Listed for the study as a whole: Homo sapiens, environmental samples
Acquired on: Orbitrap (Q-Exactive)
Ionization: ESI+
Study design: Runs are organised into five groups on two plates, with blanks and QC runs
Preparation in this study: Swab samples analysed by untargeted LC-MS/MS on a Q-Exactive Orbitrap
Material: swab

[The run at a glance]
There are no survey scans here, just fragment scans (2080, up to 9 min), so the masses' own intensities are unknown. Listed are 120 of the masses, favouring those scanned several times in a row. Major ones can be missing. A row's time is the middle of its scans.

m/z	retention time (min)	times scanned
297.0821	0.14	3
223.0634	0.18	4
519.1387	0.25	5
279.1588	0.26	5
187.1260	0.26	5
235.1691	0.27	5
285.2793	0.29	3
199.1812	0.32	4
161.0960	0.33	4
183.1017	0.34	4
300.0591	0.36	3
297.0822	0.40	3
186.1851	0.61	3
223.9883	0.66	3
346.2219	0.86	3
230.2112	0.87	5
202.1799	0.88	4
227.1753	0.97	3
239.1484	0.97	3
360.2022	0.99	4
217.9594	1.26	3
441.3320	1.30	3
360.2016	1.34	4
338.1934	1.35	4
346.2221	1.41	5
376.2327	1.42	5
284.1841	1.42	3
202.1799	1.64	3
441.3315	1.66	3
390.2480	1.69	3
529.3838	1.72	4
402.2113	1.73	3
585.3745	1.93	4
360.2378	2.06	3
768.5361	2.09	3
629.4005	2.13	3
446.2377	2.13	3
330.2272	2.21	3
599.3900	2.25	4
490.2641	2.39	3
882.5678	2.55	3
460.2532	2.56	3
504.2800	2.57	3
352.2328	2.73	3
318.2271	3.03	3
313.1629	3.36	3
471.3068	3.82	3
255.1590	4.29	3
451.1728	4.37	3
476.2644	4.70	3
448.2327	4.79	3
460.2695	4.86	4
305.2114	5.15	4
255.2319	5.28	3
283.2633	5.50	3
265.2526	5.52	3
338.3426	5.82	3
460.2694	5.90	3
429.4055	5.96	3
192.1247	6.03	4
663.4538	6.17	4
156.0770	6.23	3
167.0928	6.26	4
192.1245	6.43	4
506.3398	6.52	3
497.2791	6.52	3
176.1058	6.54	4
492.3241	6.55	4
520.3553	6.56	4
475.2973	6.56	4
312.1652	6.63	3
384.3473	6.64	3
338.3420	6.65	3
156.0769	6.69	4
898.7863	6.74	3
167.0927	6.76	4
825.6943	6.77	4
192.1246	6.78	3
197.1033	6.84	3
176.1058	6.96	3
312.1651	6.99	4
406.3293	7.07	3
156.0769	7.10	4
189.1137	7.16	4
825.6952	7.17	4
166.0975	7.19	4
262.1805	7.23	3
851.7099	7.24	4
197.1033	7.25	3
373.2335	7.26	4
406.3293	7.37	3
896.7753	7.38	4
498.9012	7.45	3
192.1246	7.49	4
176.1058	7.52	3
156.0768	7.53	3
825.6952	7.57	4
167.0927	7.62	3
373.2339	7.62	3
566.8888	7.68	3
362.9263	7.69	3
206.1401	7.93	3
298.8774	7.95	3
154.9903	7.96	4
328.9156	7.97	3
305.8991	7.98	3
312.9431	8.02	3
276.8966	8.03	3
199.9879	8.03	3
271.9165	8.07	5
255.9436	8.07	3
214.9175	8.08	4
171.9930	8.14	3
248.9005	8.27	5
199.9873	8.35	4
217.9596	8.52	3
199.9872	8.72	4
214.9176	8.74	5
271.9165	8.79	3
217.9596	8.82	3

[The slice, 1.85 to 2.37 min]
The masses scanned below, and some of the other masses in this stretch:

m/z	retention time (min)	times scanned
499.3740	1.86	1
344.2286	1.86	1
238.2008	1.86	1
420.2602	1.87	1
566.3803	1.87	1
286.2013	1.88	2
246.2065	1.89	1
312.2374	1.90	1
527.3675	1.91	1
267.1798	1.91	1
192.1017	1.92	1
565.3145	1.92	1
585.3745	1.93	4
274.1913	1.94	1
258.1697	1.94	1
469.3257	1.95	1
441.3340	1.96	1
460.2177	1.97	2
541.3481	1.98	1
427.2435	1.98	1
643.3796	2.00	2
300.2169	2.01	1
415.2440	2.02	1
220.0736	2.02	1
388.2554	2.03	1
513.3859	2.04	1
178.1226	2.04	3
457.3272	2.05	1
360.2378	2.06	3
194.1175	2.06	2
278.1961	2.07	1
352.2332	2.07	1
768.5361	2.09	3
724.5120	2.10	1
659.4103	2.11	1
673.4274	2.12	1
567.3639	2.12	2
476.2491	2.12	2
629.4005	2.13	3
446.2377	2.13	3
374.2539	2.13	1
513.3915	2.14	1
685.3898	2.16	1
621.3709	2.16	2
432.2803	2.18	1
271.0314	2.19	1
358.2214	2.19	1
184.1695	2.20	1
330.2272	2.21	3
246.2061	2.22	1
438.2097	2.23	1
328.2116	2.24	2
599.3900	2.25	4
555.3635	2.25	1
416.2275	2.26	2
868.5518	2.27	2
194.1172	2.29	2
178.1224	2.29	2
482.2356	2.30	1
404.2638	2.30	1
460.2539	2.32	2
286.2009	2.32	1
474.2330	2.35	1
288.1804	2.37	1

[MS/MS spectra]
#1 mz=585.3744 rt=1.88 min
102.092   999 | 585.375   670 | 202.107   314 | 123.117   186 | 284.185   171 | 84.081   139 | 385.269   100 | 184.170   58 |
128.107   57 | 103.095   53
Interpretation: Ion formula probably C30H53N2O9+.
Candidates for C30H52N2O9 [M+H]+, with the chance of each: CC1(C)CC(OC(=O)CCC(=O)OC2CC(C)(C)N(CCOC(=O)CCC(=O)O)C(C)(C)C2)CC(C)(C)N1CCO (in silico) (0.10); none of these (0.90)
Fragment ions: 585.375 C30H53N2O9+ (precursor); 385.269 C20H37N2O5+; 284.185 C15H26NO4+; 202.107 C9H16NO4+; 184.170 C11H22NO+; 128.107 C7H14NO+; 102.092 C5H12NO+; 84.081 C5H10N+

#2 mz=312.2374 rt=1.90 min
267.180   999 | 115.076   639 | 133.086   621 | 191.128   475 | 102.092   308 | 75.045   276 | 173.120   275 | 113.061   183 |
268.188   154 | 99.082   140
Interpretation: Ion formula probably C14H34NO6+. This scan alone may not settle the call.
Fragment ions: 267.180 C12H27O6+ (loss of C2H7N); 133.086 C6H13O3+; 115.076 C6H11O2+; 75.045 C3H7O2+

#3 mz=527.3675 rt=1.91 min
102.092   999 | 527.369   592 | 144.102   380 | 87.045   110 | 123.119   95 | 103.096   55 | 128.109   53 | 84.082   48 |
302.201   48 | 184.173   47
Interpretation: Low-mass fragments fit 102.092 C5H12NO+, 87.045 C4H7O2+. No confident formula. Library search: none.

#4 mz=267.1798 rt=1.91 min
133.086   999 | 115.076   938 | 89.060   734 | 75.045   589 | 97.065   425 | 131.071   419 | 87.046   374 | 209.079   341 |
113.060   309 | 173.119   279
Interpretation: Ion formula probably C12H27O6+.
Fragment ions: 133.086 C6H13O3+; 131.071 C6H11O3+; 115.076 C6H11O2+; 113.060 C6H9O2+; 97.065 C6H9O+; 89.060 C4H9O2+

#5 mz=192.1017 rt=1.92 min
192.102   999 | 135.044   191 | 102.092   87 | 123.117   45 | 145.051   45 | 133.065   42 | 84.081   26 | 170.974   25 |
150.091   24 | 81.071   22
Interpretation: Composition C11H14NO2+; not identified further. This scan alone may not settle the call.
Fragment ions: 192.102 C11H14NO2+ (precursor); 150.091 C9H12NO+ (loss of C2H2O); 135.044 C8H7O2+ (loss of C3H7N); 133.065 C9H9O+ (loss of C2H5NO); 84.081 C5H10N+

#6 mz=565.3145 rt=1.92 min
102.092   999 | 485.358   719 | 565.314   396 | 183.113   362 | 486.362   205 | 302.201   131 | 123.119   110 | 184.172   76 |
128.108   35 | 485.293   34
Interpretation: Losses from the precursor: SO3 to 485.358. Low-mass fragments fit 102.092 C5H12NO+. No confident formula. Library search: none.

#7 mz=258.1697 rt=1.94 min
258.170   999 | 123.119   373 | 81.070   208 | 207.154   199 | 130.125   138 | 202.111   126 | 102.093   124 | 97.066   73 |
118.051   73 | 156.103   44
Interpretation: Ion formula probably C13H24NO4+. This scan alone may not settle the call.

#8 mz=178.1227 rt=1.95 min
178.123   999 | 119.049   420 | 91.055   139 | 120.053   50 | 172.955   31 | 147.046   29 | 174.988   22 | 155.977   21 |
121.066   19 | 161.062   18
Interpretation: Composition C11H16NO+; not identified further.
Fragment ions: 178.123 C11H16NO+ (precursor); 119.049 C8H7O+ (loss of C3H9N); 91.055 C7H7+ (loss of C4H9NO)

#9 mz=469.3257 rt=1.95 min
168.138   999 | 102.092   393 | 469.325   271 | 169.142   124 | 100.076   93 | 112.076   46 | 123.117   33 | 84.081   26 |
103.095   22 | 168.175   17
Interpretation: Low-mass fragments fit 102.092 C5H12NO+, 100.076 C5H10NO+. Candidate ion formulas, none certain: C25H45N2O6+, score 0.12. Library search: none.

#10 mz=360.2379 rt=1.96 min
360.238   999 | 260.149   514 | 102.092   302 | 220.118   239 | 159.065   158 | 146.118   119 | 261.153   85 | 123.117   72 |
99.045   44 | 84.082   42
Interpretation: C18H34NO6+; most likely C18H33NO6 as [M+H]+. No structure assigned.
Candidates for C18H33NO6 [M+H]+, with the chance of each: COC(=O)CCC(=O)OCCOCCN1C(C)(C)CC(O)CC1(C)C (in silico) (0.13); COC(=O)CCC(=O)OC1CC(C)(C)N(OCC(C)(C)O)C(C)(C)C1 (0.07); none of these (0.80)
Fragment ions: 360.238 C18H34NO6+ (precursor); 260.149 C12H22NO5+; 220.118 C9H18NO5+; 159.065 C7H11O4+; 146.118 C7H16NO2+; 102.092 C5H12NO+; 99.045 C5H7O2+

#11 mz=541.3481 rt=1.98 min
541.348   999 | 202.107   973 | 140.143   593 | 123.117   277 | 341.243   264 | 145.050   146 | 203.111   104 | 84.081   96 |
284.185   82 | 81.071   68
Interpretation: Ion formula probably C28H49N2O8+.
Fragment ions: 541.348 C28H49N2O8+ (precursor); 341.243 C18H33N2O4+; 284.185 C15H26NO4+; 202.107 C9H16NO4+; 145.050 C6H9O4+; 140.143 C9H18N+; 84.081 C5H10N+; 81.071 C6H9+

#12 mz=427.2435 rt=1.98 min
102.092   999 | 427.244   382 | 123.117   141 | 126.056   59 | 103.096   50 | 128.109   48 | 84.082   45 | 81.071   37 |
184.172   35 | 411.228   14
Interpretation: Low-mass fragments fit 126.056 C6H8NO2+, 102.092 C5H12NO+. Candidate ion formulas, none certain: C21H35N2O7+, score 0.19. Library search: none.

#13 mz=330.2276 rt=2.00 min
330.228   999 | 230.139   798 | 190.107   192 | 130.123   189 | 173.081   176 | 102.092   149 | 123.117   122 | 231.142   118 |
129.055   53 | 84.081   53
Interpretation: C17H32NO5+; most likely C17H31NO5 as [M+H]+. No structure assigned.
Candidates for C17H31NO5 [M+H]+, with the chance of each: CCOC(=O)CCC(=O)OCCN1C(C)(C)CC(O)CC1(C)C (in silico) (0.15); CCOC(=O)CCC(=O)OC(C)N1C(C)(C)CC(O)CC1(C)C (0.09); none of these (0.76)
Fragment ions: 330.228 C17H32NO5+ (precursor); 230.139 C11H20NO4+; 190.107 C8H16NO4+; 173.081 C8H13O4+; 130.123 C7H16NO+; 129.055 C6H9O3+; 102.092 C5H12NO+; 84.081 C5H10N+

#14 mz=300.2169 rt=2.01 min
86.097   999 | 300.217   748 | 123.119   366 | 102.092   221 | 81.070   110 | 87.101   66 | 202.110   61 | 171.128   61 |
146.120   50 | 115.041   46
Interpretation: Ion formula probably C16H30NO4+. The call may need more than this one scan.
Fragment ions: 300.217 C16H30NO4+ (precursor); 102.092 C5H12NO+; 86.097 C5H12N+; 81.070 C6H9+

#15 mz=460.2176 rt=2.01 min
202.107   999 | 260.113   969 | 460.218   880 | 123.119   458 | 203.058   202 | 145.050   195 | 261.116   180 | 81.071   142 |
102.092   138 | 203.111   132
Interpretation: Ion formula probably C21H34NO10+.
Candidates for C21H33NO10 [M+H]+, with the chance of each: CC1(C)CC(OC(=O)CCC(=O)O)CC(C)(C)N1CCOC(=O)CCC(=O)OCC(=O)O (in silico) (0.11); none of these (0.89)
Fragment ions: 460.218 C21H34NO10+ (precursor); 260.113 C11H18NO6+; 203.058 C11H9NO3+•; 202.107 C9H16NO4+; 145.050 C6H9O4+; 102.092 C5H12NO+; 81.071 C6H9+

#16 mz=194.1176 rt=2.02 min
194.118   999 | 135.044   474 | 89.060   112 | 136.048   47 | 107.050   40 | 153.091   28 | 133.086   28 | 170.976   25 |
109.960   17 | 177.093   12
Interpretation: Composition C11H16NO2+; not identified further.
Fragment ions: 194.118 C11H16NO2+ (precursor); 153.091 C9H13O2+ (loss of C2H3N); 135.044 C8H7O2+ (loss of C3H9N); 107.050 C7H7O+ (loss of C4H9NO)

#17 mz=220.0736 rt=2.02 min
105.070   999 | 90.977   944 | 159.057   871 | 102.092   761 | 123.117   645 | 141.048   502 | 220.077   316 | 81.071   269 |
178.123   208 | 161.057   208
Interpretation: Low-mass fragments fit 105.070 C8H9+, 102.092 C5H12NO+, 81.071 C6H9+. No confident formula. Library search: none.

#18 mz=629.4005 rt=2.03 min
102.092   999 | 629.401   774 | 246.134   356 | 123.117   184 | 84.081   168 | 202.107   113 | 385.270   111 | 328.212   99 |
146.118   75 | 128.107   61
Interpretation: Ion formula probably C32H57N2O10+.
Candidates for C32H56N2O10 [M+H]+, with the chance of each: CC1(C)CC(OC(=O)CCC(=O)OCCOC(=O)CCC(=O)OC2CC(C)(C)N(CCO)C(C)(C)C2)CC(C)(C)N1CCO (in silico) (0.14); none of these (0.86)
Fragment ions: 629.401 C32H57N2O10+ (precursor); 385.270 C20H37N2O5+; 328.212 C17H30NO5+; 246.134 C11H20NO5+; 202.107 C9H16NO4+; 146.118 C7H16NO2+; 128.107 C7H14NO+; 102.092 C5H12NO+; 84.081 C5H10N+

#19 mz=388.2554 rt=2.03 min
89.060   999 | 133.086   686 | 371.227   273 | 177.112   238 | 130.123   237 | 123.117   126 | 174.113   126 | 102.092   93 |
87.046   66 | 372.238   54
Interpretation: Composition C16H38NO9+; not identified further.
Fragment ions: 371.227 C16H35O9+ (loss of NH3); 177.112 C8H17O4+; 174.113 C8H16NO3+; 133.086 C6H13O3+; 89.060 C4H9O2+

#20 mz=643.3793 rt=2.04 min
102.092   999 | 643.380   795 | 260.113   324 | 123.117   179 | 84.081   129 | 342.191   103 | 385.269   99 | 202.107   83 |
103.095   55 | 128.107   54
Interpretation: Low-mass fragments fit 102.092 C5H12NO+, 84.081 C5H10N+. Candidate ion formulas, none certain: C32H55N2O11+, score 0.13. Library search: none.

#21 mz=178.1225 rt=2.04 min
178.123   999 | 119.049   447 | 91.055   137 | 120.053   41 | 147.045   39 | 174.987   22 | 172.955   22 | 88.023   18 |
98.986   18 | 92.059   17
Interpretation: Composition C11H16NO+; not identified further.
Fragment ions: 178.123 C11H16NO+ (precursor); 119.049 C8H7O+ (loss of C3H9N); 91.055 C7H7+ (loss of C4H9NO)

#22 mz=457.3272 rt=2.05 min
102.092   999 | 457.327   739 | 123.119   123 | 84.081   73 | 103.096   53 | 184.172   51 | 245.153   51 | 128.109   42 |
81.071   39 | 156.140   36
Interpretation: Low-mass fragments fit 102.092 C5H12NO+, 84.081 C5H10N+. Candidate ion formulas, none certain: C24H45N2O6+, score 0.21. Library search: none.

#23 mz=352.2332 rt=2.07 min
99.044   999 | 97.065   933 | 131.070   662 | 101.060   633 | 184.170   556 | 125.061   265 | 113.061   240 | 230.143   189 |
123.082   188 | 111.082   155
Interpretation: Ion formula probably C16H34NO7+. Another ion of the same compound would help confirm this.
Fragment ions: 184.170 C11H22NO+; 131.070 C6H11O3+; 101.060 C5H9O2+; 99.044 C5H7O2+; 97.065 C6H9O+

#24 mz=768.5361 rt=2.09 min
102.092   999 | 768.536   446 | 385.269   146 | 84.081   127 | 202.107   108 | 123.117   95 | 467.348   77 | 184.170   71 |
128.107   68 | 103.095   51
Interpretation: Low-mass fragments fit 102.092 C5H12NO+, 84.081 C5H10N+. No confident formula. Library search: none.

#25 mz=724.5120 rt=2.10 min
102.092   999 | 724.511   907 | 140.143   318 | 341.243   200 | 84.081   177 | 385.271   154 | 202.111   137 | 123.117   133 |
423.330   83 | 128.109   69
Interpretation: Low-mass fragments fit 140.143 C9H18N+, 102.092 C5H12NO+, 84.081 C5H10N+. Commonly read as 84.081 (lysine or pipecolate immonium), though other structures fit. No confident formula. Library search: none.

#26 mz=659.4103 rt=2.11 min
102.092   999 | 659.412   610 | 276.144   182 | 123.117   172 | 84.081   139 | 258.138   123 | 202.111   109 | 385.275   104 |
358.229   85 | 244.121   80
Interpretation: Low-mass fragments fit 102.092 C5H12NO+, 84.081 C5H10N+. No confident formula. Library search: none.

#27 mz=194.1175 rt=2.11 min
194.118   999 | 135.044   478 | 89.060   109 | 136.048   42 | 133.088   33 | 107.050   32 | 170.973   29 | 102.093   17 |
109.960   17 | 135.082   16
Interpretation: Composition C11H16NO2+; not identified further.
Fragment ions: 194.118 C11H16NO2+ (precursor); 135.044 C8H7O2+ (loss of C3H9N); 107.050 C7H7O+ (loss of C4H9NO)

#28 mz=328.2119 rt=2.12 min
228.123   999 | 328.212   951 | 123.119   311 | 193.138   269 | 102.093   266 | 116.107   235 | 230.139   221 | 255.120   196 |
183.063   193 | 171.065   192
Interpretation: Ion formula probably C17H30NO5+. The call may need more than this one scan.
Fragment ions: 328.212 C17H30NO5+ (precursor); 230.139 C11H20NO4+ (loss of C6H10O); 228.123 C11H18NO4+; 171.065 C8H11O4+

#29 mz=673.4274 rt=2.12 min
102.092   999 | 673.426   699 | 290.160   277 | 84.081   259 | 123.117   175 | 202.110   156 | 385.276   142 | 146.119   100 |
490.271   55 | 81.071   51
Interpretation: Low-mass fragments fit 102.092 C5H12NO+, 84.081 C5H10N+. Commonly read as 84.081 (lysine or pipecolate immonium), though other structures fit. No confident formula. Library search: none.

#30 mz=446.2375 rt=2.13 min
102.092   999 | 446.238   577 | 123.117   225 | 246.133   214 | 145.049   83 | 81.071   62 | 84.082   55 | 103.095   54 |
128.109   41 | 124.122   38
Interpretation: Ion formula probably C21H36NO9+.
Candidates for C21H35NO9 [M+H]+, with the chance of each: CC1(C)CC(OC(=O)CCC(=O)OCCOC(=O)CCC(=O)O)CC(C)(C)N1CCO (in silico) (0.21); none of these (0.79)
Fragment ions: 446.238 C21H36NO9+ (precursor); 246.133 C11H20NO5+; 145.049 C6H9O4+; 102.092 C5H12NO+; 81.071 C6H9+

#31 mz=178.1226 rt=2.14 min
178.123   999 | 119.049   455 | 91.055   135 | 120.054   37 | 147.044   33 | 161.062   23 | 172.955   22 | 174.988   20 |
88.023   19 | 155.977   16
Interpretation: Composition C11H16NO+; not identified further.
Fragment ions: 178.123 C11H16NO+ (precursor); 119.049 C8H7O+ (loss of C3H9N); 91.055 C7H7+ (loss of C4H9NO)

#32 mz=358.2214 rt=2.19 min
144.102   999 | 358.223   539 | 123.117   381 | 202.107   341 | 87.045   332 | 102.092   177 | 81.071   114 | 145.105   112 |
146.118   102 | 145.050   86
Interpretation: Composition C18H32NO6+; not identified further.
Fragment ions: 358.223 C18H32NO6+ (precursor); 202.107 C9H16NO4+; 146.118 C7H16NO2+; 145.050 C6H9O4+; 144.102 C7H14NO2+; 102.092 C5H12NO+; 87.045 C4H7O2+

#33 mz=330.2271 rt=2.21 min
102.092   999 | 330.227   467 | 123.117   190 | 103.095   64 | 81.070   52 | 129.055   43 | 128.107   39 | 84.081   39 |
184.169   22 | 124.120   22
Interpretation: C17H32NO5+; most likely C17H31NO5 as [M+H]+. No structure assigned.
Candidates for C17H31NO5 [M+H]+, with the chance of each: CCOC(=O)CCC(=O)OC1CC(C)(C)N(CCO)C(C)(C)C1 (in silico) (0.20); CCOC(=O)CCC(=O)OC(C)N1C(C)(C)CC(O)CC1(C)C (0.03); none of these (0.77)
Fragment ions: 330.227 C17H32NO5+ (precursor); 129.055 C6H9O3+; 102.092 C5H12NO+; 81.070 C6H9+

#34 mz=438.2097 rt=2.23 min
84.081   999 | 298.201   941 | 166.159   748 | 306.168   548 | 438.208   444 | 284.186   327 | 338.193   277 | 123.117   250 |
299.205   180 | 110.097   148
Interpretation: C20H33NNaO8+; most likely C20H33NO8 as [M+Na]+. No structure assigned.
Fragment ions: 438.208 C20H33NNaO8+ (precursor); 338.193 C16H29NNaO5+; 306.168 C15H25NNaO4+; 284.186 C15H26NO4+; 166.159 C11H20N+; 110.097 C7H12N+; 84.081 C5H10N+

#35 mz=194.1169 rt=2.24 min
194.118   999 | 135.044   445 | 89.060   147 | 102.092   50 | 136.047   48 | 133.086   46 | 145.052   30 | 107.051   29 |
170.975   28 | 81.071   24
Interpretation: Composition C11H16NO2+; not identified further.
Candidates for C11H16NO2 [M]+, with the chance of each: (4-carboxyphenyl)methyl-trimethylazanium, C[N+](C)(C)Cc1ccc(C(=O)O)cc1 (0.15); C[N+](C)(C)CC(=O)c1ccc(O)cc1 (in silico) (0.07); none of these (0.78)
Fragment ions: 194.118 C11H16NO2+ (precursor); 135.044 C8H7O2+ (loss of C3H9N); 102.092 C5H12NO+ (loss of C6H4O)

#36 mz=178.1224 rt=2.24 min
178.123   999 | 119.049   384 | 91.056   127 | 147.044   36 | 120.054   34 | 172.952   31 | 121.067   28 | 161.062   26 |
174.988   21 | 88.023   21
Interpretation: Composition C11H16NO+; not identified further.
Fragment ions: 178.123 C11H16NO+ (precursor); 119.049 C8H7O+ (loss of C3H9N)

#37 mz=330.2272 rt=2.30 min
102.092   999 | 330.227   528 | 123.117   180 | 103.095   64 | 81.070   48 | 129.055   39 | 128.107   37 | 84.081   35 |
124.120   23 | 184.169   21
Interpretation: C17H32NO5+; most likely C17H31NO5 as [M+H]+. No structure assigned.
Candidates for C17H31NO5 [M+H]+, with the chance of each: CCOC(=O)CCC(=O)OC1CC(C)(C)N(CCO)C(C)(C)C1 (in silico) (0.20); CCOC(=O)CCC(=O)OC(C)N1C(C)(C)CC(O)CC1(C)C (0.03); none of these (0.77)
Fragment ions: 330.227 C17H32NO5+ (precursor); 102.092 C5H12NO+; 81.070 C6H9+

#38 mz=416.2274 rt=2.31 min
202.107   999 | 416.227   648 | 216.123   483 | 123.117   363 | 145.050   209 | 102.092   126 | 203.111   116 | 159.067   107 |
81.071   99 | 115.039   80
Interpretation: Appears at about the same time as scan 34, and the two masses fit one molecule, C20H33NO8, as [M+Na]+ there and [M+H]+ here. So this ion is probably C20H34NO8+.
Fragment ions: 416.227 C20H34NO8+ (precursor); 216.123 C10H18NO4+; 202.107 C9H16NO4+; 159.067 C10H9NO+•; 145.050 C6H9O4+; 115.039 C5H7O3+; 102.092 C5H12NO+; 81.071 C6H9+

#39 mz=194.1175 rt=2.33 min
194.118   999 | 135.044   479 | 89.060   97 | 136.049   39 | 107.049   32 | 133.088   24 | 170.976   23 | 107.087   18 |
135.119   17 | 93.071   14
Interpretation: Composition C11H16NO2+; not identified further.
Fragment ions: 194.118 C11H16NO2+ (precursor); 135.044 C8H7O2+ (loss of C3H9N); 107.049 C7H7O+ (loss of C4H9NO)

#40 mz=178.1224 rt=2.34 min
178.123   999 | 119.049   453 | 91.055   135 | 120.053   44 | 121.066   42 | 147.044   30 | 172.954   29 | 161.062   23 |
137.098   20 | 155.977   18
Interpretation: Composition C11H16NO+; not identified further.
Fragment ions: 178.123 C11H16NO+ (precursor); 119.049 C8H7O+ (loss of C3H9N); 91.055 C7H7+ (loss of C4H9NO)

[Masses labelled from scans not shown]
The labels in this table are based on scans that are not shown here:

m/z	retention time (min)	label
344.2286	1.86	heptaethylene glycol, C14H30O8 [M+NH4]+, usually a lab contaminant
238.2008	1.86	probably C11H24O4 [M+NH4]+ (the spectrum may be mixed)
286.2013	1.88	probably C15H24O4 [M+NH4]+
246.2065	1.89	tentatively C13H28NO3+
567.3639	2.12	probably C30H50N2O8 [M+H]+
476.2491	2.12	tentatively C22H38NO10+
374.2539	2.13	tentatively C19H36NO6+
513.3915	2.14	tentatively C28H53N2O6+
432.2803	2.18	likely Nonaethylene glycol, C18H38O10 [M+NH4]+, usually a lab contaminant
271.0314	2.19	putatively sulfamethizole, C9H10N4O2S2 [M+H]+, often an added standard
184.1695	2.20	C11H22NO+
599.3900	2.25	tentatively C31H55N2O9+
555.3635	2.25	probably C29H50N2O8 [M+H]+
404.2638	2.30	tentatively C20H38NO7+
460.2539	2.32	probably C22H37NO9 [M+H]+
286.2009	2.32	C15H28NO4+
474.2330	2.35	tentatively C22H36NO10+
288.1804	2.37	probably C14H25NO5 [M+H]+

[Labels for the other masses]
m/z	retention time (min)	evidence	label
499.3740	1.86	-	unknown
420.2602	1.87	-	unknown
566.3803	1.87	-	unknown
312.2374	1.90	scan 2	tentatively C14H34NO6+
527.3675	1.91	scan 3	unknown
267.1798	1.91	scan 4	tentatively C12H27O6+
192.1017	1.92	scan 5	probably C11H14NO2+
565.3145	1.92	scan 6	unknown
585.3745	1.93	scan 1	tentatively C30H53N2O9+
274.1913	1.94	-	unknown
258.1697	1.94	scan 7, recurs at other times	tentatively C13H24NO4+ (perhaps background, or a peak's tail)
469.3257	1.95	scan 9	unknown
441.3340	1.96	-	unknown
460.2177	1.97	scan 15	tentatively C21H34NO10+
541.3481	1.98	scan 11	tentatively C28H49N2O8+
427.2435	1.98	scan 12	unknown
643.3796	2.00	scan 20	unknown
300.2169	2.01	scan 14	tentatively C16H30NO4+
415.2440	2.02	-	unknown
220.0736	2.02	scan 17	unknown
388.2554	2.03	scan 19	C16H38NO9+
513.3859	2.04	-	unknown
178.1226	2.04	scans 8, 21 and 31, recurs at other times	C11H16NO+ (perhaps background, or a peak's tail)
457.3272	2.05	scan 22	unknown
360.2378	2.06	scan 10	probably C18H33NO6 [M+H]+
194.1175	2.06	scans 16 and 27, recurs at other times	C11H16NO2+ (perhaps background, or a peak's tail)
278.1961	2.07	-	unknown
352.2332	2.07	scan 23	tentatively C16H34NO7+
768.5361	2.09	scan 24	unknown
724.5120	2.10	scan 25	unknown
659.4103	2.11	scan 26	unknown
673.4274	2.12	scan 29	unknown
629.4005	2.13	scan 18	tentatively C32H57N2O10+
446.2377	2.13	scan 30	tentatively C21H36NO9+
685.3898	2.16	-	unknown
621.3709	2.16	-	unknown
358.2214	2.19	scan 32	C18H32NO6+
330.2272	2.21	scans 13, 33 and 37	probably C17H31NO5 [M+H]+
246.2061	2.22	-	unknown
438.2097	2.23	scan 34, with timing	probably [M+Na]+ of the molecule that gives 416.2275 (C20H33NO8)
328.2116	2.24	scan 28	tentatively C17H30NO5+
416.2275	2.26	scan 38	probably C20H33NO8 [M+H]+
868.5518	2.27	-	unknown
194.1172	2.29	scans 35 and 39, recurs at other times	C11H16NO2+ (perhaps background, or a peak's tail)
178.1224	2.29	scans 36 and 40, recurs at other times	C11H16NO+ (perhaps background, or a peak's tail)
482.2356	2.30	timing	probably [M+Na]+ of the molecule that gives 460.2539 (C22H37NO9)

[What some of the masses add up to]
- At 2.26 min, 2 masses probably come from one molecule, C20H33NO8: 416.2275 [M+H]+ and 438.2097 [M+Na]+.
- At 2.32 min, 2 masses probably come from one molecule, C22H37NO9: 460.2539 [M+H]+ and 482.2356 [M+Na]+.